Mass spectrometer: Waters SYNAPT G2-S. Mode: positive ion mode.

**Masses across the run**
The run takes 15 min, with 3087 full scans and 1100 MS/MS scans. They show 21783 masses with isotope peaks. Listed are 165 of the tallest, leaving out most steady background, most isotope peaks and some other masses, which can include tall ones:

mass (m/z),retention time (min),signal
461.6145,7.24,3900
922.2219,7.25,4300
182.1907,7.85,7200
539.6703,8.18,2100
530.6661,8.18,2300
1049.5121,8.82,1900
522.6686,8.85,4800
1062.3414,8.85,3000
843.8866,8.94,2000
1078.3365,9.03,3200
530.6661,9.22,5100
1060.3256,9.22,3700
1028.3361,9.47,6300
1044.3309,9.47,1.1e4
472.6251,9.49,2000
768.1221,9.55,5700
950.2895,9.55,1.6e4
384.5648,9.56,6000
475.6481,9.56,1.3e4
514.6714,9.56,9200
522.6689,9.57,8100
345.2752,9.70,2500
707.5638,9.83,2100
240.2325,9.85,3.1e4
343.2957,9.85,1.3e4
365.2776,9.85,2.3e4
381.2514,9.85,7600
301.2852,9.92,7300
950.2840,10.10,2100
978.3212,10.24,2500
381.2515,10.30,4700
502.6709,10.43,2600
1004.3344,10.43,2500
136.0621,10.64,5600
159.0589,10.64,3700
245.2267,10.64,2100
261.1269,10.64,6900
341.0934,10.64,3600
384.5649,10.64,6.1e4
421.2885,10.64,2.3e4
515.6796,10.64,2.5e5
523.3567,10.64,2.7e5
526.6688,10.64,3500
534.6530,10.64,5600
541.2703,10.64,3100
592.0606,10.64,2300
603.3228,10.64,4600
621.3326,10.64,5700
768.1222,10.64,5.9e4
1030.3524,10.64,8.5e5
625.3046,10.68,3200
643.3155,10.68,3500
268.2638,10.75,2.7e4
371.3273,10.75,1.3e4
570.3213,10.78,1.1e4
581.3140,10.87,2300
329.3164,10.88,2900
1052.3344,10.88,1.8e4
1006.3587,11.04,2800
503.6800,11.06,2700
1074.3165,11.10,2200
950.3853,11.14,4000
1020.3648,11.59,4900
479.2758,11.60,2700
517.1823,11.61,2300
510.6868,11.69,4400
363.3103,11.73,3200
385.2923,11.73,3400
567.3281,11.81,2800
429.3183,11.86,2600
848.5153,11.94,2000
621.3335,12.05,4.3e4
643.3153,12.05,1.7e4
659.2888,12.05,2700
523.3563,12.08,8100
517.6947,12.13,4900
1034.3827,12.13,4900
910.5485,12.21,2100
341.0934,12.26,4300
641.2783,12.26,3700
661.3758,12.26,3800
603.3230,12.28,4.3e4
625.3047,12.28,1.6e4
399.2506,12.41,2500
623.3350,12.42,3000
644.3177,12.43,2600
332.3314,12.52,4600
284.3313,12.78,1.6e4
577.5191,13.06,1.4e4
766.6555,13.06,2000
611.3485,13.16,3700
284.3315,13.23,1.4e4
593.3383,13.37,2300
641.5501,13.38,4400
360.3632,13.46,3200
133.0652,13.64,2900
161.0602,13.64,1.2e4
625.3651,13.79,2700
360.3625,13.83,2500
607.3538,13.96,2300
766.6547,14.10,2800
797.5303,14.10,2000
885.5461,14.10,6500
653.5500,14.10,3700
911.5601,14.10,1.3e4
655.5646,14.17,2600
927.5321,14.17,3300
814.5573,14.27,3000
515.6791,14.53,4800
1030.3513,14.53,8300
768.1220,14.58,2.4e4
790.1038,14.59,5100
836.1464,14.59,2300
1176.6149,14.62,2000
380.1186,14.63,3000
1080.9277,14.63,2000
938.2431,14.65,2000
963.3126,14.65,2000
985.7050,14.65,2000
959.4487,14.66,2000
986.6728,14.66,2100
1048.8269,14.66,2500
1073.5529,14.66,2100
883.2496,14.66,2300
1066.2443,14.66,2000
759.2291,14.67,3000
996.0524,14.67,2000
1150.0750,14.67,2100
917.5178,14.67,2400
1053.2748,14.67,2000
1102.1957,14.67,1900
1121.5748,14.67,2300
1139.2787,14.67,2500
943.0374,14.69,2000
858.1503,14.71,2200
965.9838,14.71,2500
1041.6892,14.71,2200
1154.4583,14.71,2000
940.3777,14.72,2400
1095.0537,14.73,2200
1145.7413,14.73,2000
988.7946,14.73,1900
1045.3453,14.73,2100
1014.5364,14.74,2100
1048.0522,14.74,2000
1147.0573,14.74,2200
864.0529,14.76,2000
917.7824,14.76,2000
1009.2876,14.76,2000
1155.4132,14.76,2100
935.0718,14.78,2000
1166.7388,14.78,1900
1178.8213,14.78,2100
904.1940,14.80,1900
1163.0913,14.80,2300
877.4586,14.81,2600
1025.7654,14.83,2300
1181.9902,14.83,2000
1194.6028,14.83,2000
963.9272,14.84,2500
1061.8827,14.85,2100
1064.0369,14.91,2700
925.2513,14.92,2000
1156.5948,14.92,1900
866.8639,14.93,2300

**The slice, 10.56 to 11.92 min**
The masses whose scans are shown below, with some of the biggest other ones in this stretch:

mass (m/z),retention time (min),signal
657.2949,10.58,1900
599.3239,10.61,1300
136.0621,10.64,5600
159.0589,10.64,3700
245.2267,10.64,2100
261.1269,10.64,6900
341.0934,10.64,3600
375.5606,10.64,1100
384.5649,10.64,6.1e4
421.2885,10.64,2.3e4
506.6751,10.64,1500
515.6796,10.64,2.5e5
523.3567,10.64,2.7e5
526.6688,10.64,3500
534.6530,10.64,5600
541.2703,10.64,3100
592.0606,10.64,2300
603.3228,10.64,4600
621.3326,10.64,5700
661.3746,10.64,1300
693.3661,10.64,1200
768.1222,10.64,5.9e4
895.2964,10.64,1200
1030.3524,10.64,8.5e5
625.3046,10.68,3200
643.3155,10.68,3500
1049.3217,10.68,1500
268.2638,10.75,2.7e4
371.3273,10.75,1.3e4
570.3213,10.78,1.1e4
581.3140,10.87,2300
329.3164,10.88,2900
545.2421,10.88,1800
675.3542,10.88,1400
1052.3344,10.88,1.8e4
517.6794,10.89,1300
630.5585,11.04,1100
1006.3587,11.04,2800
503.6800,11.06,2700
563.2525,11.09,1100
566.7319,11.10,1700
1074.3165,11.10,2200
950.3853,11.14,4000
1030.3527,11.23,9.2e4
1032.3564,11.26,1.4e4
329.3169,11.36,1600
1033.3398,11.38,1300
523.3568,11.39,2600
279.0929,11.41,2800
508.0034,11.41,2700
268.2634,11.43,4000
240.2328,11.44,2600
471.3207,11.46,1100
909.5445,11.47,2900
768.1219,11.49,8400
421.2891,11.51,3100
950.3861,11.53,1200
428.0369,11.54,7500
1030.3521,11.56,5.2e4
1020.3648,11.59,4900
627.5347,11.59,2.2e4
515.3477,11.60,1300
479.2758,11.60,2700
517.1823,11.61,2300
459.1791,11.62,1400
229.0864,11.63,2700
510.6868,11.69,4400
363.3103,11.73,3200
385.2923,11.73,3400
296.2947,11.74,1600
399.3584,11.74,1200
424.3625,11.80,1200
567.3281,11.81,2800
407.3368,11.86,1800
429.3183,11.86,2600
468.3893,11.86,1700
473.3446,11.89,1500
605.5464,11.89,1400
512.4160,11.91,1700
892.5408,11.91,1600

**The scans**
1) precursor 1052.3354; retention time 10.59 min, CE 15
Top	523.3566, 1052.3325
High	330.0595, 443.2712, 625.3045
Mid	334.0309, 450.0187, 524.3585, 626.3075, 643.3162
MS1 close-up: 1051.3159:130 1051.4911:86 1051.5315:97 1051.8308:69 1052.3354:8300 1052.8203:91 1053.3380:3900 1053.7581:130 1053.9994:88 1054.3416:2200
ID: Ion formula probably C39H66N7NaO17P3S+. Class: Fatty Acyls.

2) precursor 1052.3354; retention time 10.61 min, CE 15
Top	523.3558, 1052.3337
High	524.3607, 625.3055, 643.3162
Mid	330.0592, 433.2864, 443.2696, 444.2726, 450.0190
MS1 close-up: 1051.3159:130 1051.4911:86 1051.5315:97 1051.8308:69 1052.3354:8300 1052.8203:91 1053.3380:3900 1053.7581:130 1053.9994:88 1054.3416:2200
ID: Ion formula probably C39H66N7NaO17P3S+.

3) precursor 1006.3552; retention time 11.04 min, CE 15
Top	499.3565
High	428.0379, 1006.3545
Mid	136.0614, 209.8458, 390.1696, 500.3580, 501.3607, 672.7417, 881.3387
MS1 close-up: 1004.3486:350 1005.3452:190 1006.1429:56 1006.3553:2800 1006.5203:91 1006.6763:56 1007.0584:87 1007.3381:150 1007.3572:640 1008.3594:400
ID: Likely Palmityl-CoA, CCCCCCCCCCCCCCCC(=O)SCCNC(=O)CCNC(=O)C(O)C(C)(C)COP(=O)(O)OP(=O)(O)OCC1OC(n2cnc3c(N)ncnc32)C(O)C1OP(=O)(O)O or a close isomer (C37H66N7O17P3S, [M+H]+).
Ranked candidates for C37H66N7O17P3S [M+H]+: Palmityl-CoA, CCCCCCCCCCCCCCCC(=O)SCCNC(=O)CCNC(=O)C(O)C(C)(C)COP(=O)(O)OP(=O)(O)OCC1OC(n2cnc3c(N)ncnc32)C(O)C1OP(=O)(O)O 0.24; methylpentadecanoyl-CoA, CCCCCCCCCCCCCC(C)C(=O)SCCNC(=O)CCNC(=O)C(O)C(C)(C)COP(=O)(O)OP(=O)(O)OCC1OC(n2cnc3c(N)ncnc32)C(O)C1OP(=O)(O)O 0.09; isopalmitoyl-CoA, CC(C)CCCCCCCCCCCCC(=O)SCCNC(=O)CCNC(=O)C(O)C(C)(C)COP(=O)(O)OP(=O)(O)OCC1OC(n2cnc3c(N)ncnc32)C(O)C1OP(=O)(O)O 0.09; CCCCCCCCCCCCCCC(=O)CSCCNC(=O)CCNC(=O)C(O)C(C)(C)COP(=O)(O)OP(=O)(O)OCC1OC(n2cnc3c(N)ncnc32)C(O)C1OP(=O)(O)O 0.09; CC(C)(COP(=O)(O)OP(=O)(O)OCC1OC(n2cnc3c(N)ncnc32)C(O)C1OP(=O)(O)O)C(O)C(=O)NCCC(=O)NCCSCCCCCCCCCCCCCCCC=O 0.04; something else 0.45

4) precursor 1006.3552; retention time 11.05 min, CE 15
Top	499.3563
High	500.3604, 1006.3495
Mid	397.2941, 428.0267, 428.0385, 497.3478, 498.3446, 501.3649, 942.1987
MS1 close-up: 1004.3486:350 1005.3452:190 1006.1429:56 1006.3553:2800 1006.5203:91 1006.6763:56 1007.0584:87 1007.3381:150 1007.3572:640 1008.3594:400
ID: [M+H]+ of C37H66N7O17P3S: Palmityl-CoA, CCCCCCCCCCCCCCCC(=O)SCCNC(=O)CCNC(=O)C(O)C(C)(C)COP(=O)(O)OP(=O)(O)OCC1OC(n2cnc3c(N)ncnc32)C(O)C1OP(=O)(O)O, or an isomer much like it. Class: Fatty Acyls.
Ranked candidates for C37H66N7O17P3S [M+H]+: Palmityl-CoA, CCCCCCCCCCCCCCCC(=O)SCCNC(=O)CCNC(=O)C(O)C(C)(C)COP(=O)(O)OP(=O)(O)OCC1OC(n2cnc3c(N)ncnc32)C(O)C1OP(=O)(O)O 0.23; methylpentadecanoyl-CoA, CCCCCCCCCCCCCC(C)C(=O)SCCNC(=O)CCNC(=O)C(O)C(C)(C)COP(=O)(O)OP(=O)(O)OCC1OC(n2cnc3c(N)ncnc32)C(O)C1OP(=O)(O)O 0.07; CCCCCCCCCC(C)CCCCC(=O)SCCNC(=O)CCNC(=O)C(O)C(C)(C)COP(=O)(O)OP(=O)(O)OCC1OC(n2cnc3c(N)ncnc32)C(O)C1OP(=O)(O)O 0.04; CCCC(C)CCCCCCCCCCC(=O)SCCNC(=O)CCNC(=O)C(O)C(C)(C)COP(=O)(O)OP(=O)(O)OCC1OC(n2cnc3c(N)ncnc32)C(O)C1OP(=O)(O)O 0.03; something else 0.63

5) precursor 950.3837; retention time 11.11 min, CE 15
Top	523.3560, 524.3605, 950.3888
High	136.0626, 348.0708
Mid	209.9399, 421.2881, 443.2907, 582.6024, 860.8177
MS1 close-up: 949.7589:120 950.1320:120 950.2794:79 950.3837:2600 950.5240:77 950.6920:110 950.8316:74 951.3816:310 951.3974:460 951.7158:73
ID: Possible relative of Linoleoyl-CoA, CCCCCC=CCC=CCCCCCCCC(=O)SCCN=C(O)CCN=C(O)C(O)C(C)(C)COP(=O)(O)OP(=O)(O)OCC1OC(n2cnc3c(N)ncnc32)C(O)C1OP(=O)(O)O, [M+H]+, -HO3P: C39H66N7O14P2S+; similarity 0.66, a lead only.

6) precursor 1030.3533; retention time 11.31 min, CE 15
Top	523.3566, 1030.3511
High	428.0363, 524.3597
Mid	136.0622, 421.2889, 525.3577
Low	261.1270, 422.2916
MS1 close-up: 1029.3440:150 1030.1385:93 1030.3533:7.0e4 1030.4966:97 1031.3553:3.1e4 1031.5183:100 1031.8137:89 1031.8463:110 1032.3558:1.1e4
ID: Ion formula C39H67N7O17P3S+; adduct and structure open. Much of the strong signal is not assigned to this ion.

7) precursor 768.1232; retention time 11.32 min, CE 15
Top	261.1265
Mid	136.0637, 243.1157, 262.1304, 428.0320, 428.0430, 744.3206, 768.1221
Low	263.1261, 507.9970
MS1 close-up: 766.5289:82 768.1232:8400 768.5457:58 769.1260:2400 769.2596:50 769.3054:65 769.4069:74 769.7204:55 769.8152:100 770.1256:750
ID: C21H37N7O16P3S+; most likely C21H36N7O16P3S as [M+H]+. No structure assigned.

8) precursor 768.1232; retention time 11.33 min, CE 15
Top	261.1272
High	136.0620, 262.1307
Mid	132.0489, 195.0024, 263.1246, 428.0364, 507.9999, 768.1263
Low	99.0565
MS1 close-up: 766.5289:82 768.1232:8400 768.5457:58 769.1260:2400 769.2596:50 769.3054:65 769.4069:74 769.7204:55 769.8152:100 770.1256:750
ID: [M+H]+ of C21H36N7O16P3S: Coenzyme a, CC(C)(COP(=O)(O)OP(=O)(O)OCC1OC(n2cnc3c(N)ncnc32)C(O)C1OP(=O)(O)O)C(O)C(=O)NCCC(=O)NCCS, or an isomer much like it. Class: Purine nucleotides.
Assigned peaks: 768.1263 = precursor; 132.0489 = C5H10NOS+; 99.0565 = C4H7N2O+
Ranked candidates for C21H36N7O16P3S [M+H]+: Coenzyme a, CC(C)(COP(=O)(O)OP(=O)(O)OCC1OC(n2cnc3c(N)ncnc32)C(O)C1OP(=O)(O)O)C(O)C(=O)NCCC(=O)NCCS 0.49; something else 0.51

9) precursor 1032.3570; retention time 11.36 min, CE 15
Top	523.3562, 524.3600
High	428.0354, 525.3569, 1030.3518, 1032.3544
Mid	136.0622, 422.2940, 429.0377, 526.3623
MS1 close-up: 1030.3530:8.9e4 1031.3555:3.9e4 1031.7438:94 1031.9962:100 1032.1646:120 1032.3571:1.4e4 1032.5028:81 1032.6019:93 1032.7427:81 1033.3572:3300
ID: Ion formula C39H67N7O17P3S+; adduct and structure open. The selected precursor is its M+2 isotope peak.

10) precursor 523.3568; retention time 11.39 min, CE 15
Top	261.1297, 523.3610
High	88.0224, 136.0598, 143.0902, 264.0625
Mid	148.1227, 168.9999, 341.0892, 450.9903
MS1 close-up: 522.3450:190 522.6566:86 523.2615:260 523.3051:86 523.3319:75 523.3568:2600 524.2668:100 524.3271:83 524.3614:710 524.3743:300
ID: Unknown.

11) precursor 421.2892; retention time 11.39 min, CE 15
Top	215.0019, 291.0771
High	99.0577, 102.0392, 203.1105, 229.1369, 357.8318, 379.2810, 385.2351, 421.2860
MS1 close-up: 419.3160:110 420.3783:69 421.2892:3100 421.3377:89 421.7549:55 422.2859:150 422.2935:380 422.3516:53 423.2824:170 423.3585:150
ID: Losses from the precursor: C2H2O to 379.2810.

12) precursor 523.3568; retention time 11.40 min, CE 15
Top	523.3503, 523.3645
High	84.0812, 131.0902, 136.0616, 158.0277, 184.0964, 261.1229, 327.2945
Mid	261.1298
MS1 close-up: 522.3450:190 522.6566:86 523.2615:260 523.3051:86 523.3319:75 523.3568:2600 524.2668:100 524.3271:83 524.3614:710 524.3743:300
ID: Tentative formulas, best first: C29H51N2O4S+, score 0.15.

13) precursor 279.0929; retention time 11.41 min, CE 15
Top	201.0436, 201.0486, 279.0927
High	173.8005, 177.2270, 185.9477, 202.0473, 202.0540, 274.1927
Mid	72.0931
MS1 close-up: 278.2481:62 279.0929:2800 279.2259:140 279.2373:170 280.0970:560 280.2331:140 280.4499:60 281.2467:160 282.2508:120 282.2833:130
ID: Ion formula probably C18H16OP+. Much of the strong signal is not assigned to this ion.

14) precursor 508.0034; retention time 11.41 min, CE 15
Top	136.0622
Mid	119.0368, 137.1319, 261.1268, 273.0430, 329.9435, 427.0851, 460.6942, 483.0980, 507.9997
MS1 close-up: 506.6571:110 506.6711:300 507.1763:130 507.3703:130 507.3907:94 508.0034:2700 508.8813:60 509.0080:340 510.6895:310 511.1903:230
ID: Ion formula probably C10H17N5O13P3+.

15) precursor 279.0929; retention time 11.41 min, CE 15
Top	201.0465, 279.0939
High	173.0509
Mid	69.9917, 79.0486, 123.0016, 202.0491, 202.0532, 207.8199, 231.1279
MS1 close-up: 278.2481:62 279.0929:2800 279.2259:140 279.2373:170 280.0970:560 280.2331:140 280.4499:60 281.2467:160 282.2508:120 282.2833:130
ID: C18H16OP+; most likely C18H15OP as [M+H]+. No structure assigned. Class: Benzene and substituted derivatives. This scan alone may not settle the call.
Assigned peaks: 279.0939 = precursor; 201.0465 = C12H10OP+ (loss of C6H6)
Ranked candidates for C18H15OP [M+H]+: Triphenylphosphine oxide, O=P(c1ccccc1)(c1ccccc1)c1ccccc1 0.10; something else 0.90

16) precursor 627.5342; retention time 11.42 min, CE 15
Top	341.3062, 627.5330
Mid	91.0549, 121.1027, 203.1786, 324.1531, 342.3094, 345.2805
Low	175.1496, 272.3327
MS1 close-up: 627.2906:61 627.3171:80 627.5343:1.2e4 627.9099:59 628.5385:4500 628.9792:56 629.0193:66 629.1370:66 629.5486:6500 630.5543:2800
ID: Ion formula probably C41H71O4+.
Assigned peaks: 627.5330 = precursor; 345.2805 = C23H37O2+; 341.3062 = C21H41O3+; 203.1786 = C15H23+; 91.0549 = C7H7+

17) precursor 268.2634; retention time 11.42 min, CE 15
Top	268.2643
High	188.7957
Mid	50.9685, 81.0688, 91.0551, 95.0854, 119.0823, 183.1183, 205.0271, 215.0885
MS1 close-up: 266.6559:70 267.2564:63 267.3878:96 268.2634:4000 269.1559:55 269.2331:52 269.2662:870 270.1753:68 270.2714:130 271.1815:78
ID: No confident match or formula.

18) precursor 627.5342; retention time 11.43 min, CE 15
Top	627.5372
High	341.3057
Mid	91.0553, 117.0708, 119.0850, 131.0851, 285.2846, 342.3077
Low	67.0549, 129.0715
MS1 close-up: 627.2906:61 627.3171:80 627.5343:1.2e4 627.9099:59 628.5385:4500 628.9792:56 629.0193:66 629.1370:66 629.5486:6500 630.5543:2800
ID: Unassigned.

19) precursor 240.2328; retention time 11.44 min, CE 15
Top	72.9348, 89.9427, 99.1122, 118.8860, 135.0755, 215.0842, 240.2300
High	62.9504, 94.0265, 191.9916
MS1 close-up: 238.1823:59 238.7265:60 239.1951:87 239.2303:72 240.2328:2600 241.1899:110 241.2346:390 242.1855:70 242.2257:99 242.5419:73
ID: No annotation.

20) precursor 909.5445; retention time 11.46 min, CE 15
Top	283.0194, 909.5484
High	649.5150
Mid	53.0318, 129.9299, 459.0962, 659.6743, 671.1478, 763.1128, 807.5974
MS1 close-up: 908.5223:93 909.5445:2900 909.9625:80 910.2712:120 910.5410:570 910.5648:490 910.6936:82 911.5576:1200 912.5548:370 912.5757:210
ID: A weak lead: PI 38:4, C47H83O13P, [M+Na]+.
Assigned peaks: 909.5484 = precursor; 807.5974 = C47H83O10+

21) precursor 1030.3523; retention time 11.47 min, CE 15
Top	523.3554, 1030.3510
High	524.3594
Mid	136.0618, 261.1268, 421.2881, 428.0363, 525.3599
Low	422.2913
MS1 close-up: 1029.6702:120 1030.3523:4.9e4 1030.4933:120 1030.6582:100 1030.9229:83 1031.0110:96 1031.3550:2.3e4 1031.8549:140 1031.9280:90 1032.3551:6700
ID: Ion formula C39H67N7O17P3S+; adduct and structure open. Much of the strong signal is not assigned to this ion.

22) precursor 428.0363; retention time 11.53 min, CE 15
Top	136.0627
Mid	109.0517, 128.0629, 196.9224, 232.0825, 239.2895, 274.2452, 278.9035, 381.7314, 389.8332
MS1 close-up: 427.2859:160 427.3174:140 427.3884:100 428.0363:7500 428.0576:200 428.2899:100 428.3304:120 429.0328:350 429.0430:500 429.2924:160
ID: Ion formula probably C10H16N5O10P2+.
Ranked candidates for C10H15N5O10P2 [M+H]+: Adenosine 5'-diphosphate, Nc1ncnc2c1ncn2C1OC(COP(=O)(O)OP(=O)(O)O)C(O)C1O 0.10; adenosine-2'-5'-diphosphate, Nc1ncnc2c1ncn2C1OC(COP(=O)(O)O)C(O)C1OP(=O)(O)O 0.03; something else 0.87

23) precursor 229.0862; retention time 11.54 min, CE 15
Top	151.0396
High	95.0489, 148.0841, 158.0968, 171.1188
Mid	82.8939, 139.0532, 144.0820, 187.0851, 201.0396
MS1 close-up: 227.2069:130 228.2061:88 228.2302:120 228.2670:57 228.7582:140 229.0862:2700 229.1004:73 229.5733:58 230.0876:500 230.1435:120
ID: Ion formula C14H13O3+; adduct and structure open.
Assigned peaks: 151.0396 = C8H7O3+ (loss of C6H6); 139.0532 = C11H7+ (loss of C3H6O3); 95.0489 = C6H7O+
Ranked candidates for C14H12O3 [M+H]+: oxybenzone, COc1ccc(C(=O)c2ccccc2)c(O)c1 0.30; something else 0.70

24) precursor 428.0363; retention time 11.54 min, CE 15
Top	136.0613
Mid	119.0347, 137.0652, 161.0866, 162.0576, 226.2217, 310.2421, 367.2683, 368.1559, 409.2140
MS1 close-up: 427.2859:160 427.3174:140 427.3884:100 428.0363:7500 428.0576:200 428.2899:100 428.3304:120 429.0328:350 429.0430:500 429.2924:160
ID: Ion formula C10H16N5O10P2+; adduct and structure open.

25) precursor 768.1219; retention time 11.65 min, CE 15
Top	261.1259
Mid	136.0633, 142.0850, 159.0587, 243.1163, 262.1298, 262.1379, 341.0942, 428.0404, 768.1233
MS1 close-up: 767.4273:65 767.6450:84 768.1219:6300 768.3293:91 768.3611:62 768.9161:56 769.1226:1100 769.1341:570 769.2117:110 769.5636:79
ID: [M+H]+ of C21H36N7O16P3S: Coenzyme a, CC(C)(COP(=O)(O)OP(=O)(O)OCC1OC(n2cnc3c(N)ncnc32)C(O)C1OP(=O)(O)O)C(O)C(=O)NCCC(=O)NCCS, or an isomer much like it.
Assigned peaks: 768.1233 = precursor; 159.0587 = C6H11N2OS+
Ranked candidates for C21H36N7O16P3S [M+H]+: Coenzyme a, CC(C)(COP(=O)(O)OP(=O)(O)OCC1OC(n2cnc3c(N)ncnc32)C(O)C1OP(=O)(O)O)C(O)C(=O)NCCC(=O)NCCS 0.48; something else 0.52

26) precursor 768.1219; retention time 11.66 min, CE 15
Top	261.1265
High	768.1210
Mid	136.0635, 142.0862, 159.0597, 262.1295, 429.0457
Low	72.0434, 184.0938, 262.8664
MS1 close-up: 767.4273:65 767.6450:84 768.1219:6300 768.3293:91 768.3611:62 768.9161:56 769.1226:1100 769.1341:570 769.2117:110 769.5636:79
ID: [M+H]+ of C21H36N7O16P3S: Coenzyme a, CC(C)(COP(=O)(O)OP(=O)(O)OCC1OC(n2cnc3c(N)ncnc32)C(O)C1OP(=O)(O)O)C(O)C(=O)NCCC(=O)NCCS, or an isomer much like it. Class: Purine nucleotides.
Assigned peaks: 768.1210 = precursor; 159.0597 = C6H11N2OS+; 72.0434 = C3H6NO+
Ranked candidates for C21H36N7O16P3S [M+H]+: Coenzyme a, CC(C)(COP(=O)(O)OP(=O)(O)OCC1OC(n2cnc3c(N)ncnc32)C(O)C1OP(=O)(O)O)C(O)C(=O)NCCC(=O)NCCS 0.49; something else 0.51

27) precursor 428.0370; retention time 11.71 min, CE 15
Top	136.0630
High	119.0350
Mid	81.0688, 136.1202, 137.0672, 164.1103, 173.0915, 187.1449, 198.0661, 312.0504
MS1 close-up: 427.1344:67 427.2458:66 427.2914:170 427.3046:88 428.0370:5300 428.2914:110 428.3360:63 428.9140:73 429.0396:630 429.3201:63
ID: Tentatively Adenosine 3',5'-diphosphate, Nc1ncnc2c1ncn2C1OC(COP(=O)(O)O)C(OP(=O)(O)O)C1O (C10H15N5O10P2, [M+H]+).
Assigned peaks: 312.0504 = C8H16N3O6P2+; 173.0915 = C7H13N2O3+; 81.0688 = C6H9+
Ranked candidates for C10H15N5O10P2 [M+H]+: Adenosine 3',5'-diphosphate, Nc1ncnc2c1ncn2C1OC(COP(=O)(O)O)C(OP(=O)(O)O)C1O 0.57; adenosine-2'-5'-diphosphate, Nc1ncnc2c1ncn2C1OC(COP(=O)(O)O)C(O)C1OP(=O)(O)O 0.05; something else 0.38

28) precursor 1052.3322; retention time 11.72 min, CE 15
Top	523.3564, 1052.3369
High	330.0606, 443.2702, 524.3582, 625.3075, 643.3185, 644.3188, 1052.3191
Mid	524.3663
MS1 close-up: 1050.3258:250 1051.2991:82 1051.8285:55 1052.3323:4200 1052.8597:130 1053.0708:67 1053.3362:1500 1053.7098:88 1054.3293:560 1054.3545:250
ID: Ion formula probably C39H66N7NaO17P3S+.

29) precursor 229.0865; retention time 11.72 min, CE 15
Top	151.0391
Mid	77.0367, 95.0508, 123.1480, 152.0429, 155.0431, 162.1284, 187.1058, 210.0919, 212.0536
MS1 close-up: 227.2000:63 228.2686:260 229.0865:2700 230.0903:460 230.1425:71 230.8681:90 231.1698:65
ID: C14H13O3+; most likely C14H12O3 as [M+H]+. No structure assigned.
Assigned peaks: 151.0391 = C8H7O3+ (loss of C6H6); 77.0367 = C6H5+
Ranked candidates for C14H12O3 [M+H]+: oxybenzone, COc1ccc(C(=O)c2ccccc2)c(O)c1 0.08; Salicylic acid p-tolyl ester, Cc1ccc(OC(=O)c2ccccc2O)cc1 0.04; something else 0.88

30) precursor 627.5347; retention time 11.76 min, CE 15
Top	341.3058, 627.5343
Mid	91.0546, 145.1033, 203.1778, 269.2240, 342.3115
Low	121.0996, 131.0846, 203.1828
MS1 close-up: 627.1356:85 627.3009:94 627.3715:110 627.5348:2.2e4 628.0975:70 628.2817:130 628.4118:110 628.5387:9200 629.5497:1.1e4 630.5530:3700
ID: Ion formula probably C41H71O4+.
Assigned peaks: 627.5343 = precursor; 341.3058 = C21H41O3+; 269.2240 = C20H29+; 203.1778 = C15H23+; 131.0846 = C10H11+; 121.0996 = C9H13+; 91.0546 = C7H7+

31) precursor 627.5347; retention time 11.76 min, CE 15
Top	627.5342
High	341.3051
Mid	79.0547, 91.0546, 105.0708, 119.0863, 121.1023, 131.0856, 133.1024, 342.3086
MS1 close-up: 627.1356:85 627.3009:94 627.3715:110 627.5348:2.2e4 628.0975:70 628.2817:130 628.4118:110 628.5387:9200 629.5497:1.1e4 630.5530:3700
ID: Ion formula probably C41H71O4+.
Assigned peaks: 627.5342 = precursor; 341.3051 = C21H41O3+; 133.1024 = C10H13+; 131.0856 = C10H11+; 121.1023 = C9H13+; 119.0863 = C9H11+; 105.0708 = C8H9+; 91.0546 = C7H7+; 79.0547 = C6H7+

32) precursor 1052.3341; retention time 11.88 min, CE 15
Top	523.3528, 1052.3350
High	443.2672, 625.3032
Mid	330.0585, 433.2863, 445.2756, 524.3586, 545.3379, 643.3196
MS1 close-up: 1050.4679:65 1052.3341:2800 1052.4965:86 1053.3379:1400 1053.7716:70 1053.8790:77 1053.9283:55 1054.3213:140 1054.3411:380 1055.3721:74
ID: Ion formula probably C39H66N7NaO17P3S+.

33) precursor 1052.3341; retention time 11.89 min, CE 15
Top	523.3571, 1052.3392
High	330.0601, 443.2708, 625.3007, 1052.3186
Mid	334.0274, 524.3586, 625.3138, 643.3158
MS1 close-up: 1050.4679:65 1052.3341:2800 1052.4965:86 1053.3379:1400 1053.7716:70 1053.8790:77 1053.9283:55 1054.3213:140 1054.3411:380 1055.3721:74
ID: Ion formula probably C39H66N7NaO17P3S+. Class: Fatty Acyls.

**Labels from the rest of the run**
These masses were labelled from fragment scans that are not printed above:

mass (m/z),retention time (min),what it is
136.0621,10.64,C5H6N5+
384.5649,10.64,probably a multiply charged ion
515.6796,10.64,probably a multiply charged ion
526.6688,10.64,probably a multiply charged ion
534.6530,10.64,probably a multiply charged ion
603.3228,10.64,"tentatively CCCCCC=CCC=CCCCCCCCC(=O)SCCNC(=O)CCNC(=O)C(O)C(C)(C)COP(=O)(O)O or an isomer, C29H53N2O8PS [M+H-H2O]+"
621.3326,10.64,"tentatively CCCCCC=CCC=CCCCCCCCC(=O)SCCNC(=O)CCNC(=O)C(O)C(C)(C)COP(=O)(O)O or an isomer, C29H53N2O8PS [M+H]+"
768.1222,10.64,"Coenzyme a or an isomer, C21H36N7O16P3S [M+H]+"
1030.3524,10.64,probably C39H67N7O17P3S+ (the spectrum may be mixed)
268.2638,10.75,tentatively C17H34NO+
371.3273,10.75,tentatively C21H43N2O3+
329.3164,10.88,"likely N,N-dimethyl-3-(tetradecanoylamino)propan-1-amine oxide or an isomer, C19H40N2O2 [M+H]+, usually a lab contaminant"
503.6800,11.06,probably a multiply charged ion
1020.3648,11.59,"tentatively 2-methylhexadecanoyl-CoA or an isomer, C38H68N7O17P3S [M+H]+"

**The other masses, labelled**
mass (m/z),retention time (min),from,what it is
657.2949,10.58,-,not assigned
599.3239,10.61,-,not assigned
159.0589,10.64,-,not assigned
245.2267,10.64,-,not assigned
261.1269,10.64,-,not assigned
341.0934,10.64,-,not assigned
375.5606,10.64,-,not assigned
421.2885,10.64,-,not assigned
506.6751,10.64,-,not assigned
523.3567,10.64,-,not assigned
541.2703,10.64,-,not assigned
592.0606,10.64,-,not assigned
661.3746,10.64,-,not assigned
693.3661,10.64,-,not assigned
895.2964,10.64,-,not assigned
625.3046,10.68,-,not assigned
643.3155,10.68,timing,probably [M+Na]+ of the molecule that gives 621.3326 (C29H53N2O8PS)
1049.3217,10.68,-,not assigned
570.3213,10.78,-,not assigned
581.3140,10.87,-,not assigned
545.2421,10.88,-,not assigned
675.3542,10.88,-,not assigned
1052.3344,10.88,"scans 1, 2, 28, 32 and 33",tentatively C39H66N7NaO17P3S+
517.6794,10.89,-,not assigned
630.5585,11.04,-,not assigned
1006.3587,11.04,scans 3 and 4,"likely Palmityl-CoA or an isomer, C37H66N7O17P3S [M+H]+"
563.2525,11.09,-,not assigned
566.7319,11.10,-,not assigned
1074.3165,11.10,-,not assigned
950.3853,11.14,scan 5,not assigned
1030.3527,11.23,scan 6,probably C39H67N7O17P3S+ (the spectrum may be mixed)
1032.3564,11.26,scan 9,perhaps an isotope peak of C39H67N7O17P3S+
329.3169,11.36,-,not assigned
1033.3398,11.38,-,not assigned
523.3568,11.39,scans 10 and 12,not assigned
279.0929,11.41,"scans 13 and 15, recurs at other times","probably C18H15OP [M+H]+ (perhaps background, or a peak's tail)"
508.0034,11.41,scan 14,tentatively C10H17N5O13P3+
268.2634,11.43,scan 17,not assigned
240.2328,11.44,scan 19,not assigned
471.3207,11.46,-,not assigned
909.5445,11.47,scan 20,"tentatively PI 38:4, C47H83O13P [M+Na]+"
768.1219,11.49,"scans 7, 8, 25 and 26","Coenzyme a or an isomer, C21H36N7O16P3S [M+H]+"
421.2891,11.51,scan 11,not assigned
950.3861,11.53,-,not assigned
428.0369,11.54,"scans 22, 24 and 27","tentatively Adenosine 3',5'-diphosphate, C10H15N5O10P2 [M+H]+"
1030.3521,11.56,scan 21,probably C39H67N7O17P3S+ (the spectrum may be mixed)
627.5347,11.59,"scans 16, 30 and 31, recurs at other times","tentatively C41H71O4+ (perhaps background, or a peak's tail)"
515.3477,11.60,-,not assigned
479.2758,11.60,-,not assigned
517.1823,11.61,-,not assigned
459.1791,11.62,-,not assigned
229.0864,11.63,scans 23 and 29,probably C14H12O3 [M+H]+
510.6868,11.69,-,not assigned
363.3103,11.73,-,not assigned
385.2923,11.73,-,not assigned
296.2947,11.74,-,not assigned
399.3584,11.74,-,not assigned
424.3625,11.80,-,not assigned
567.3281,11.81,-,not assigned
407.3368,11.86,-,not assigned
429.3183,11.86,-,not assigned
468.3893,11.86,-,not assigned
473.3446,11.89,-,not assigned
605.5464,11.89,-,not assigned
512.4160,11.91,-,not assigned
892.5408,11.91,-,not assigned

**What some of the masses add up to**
- At 10.64 min, 2 masses probably come from one molecule, tentatively CCCCCC=CCC=CCCCCCCCC(=O)SCCNC(=O)CCNC(=O)C(O)C(C)(C)COP(=O)(O)O or an isomer (C29H53N2O8PS): 621.3326 [M+H]+ and 643.3155 [M+Na]+.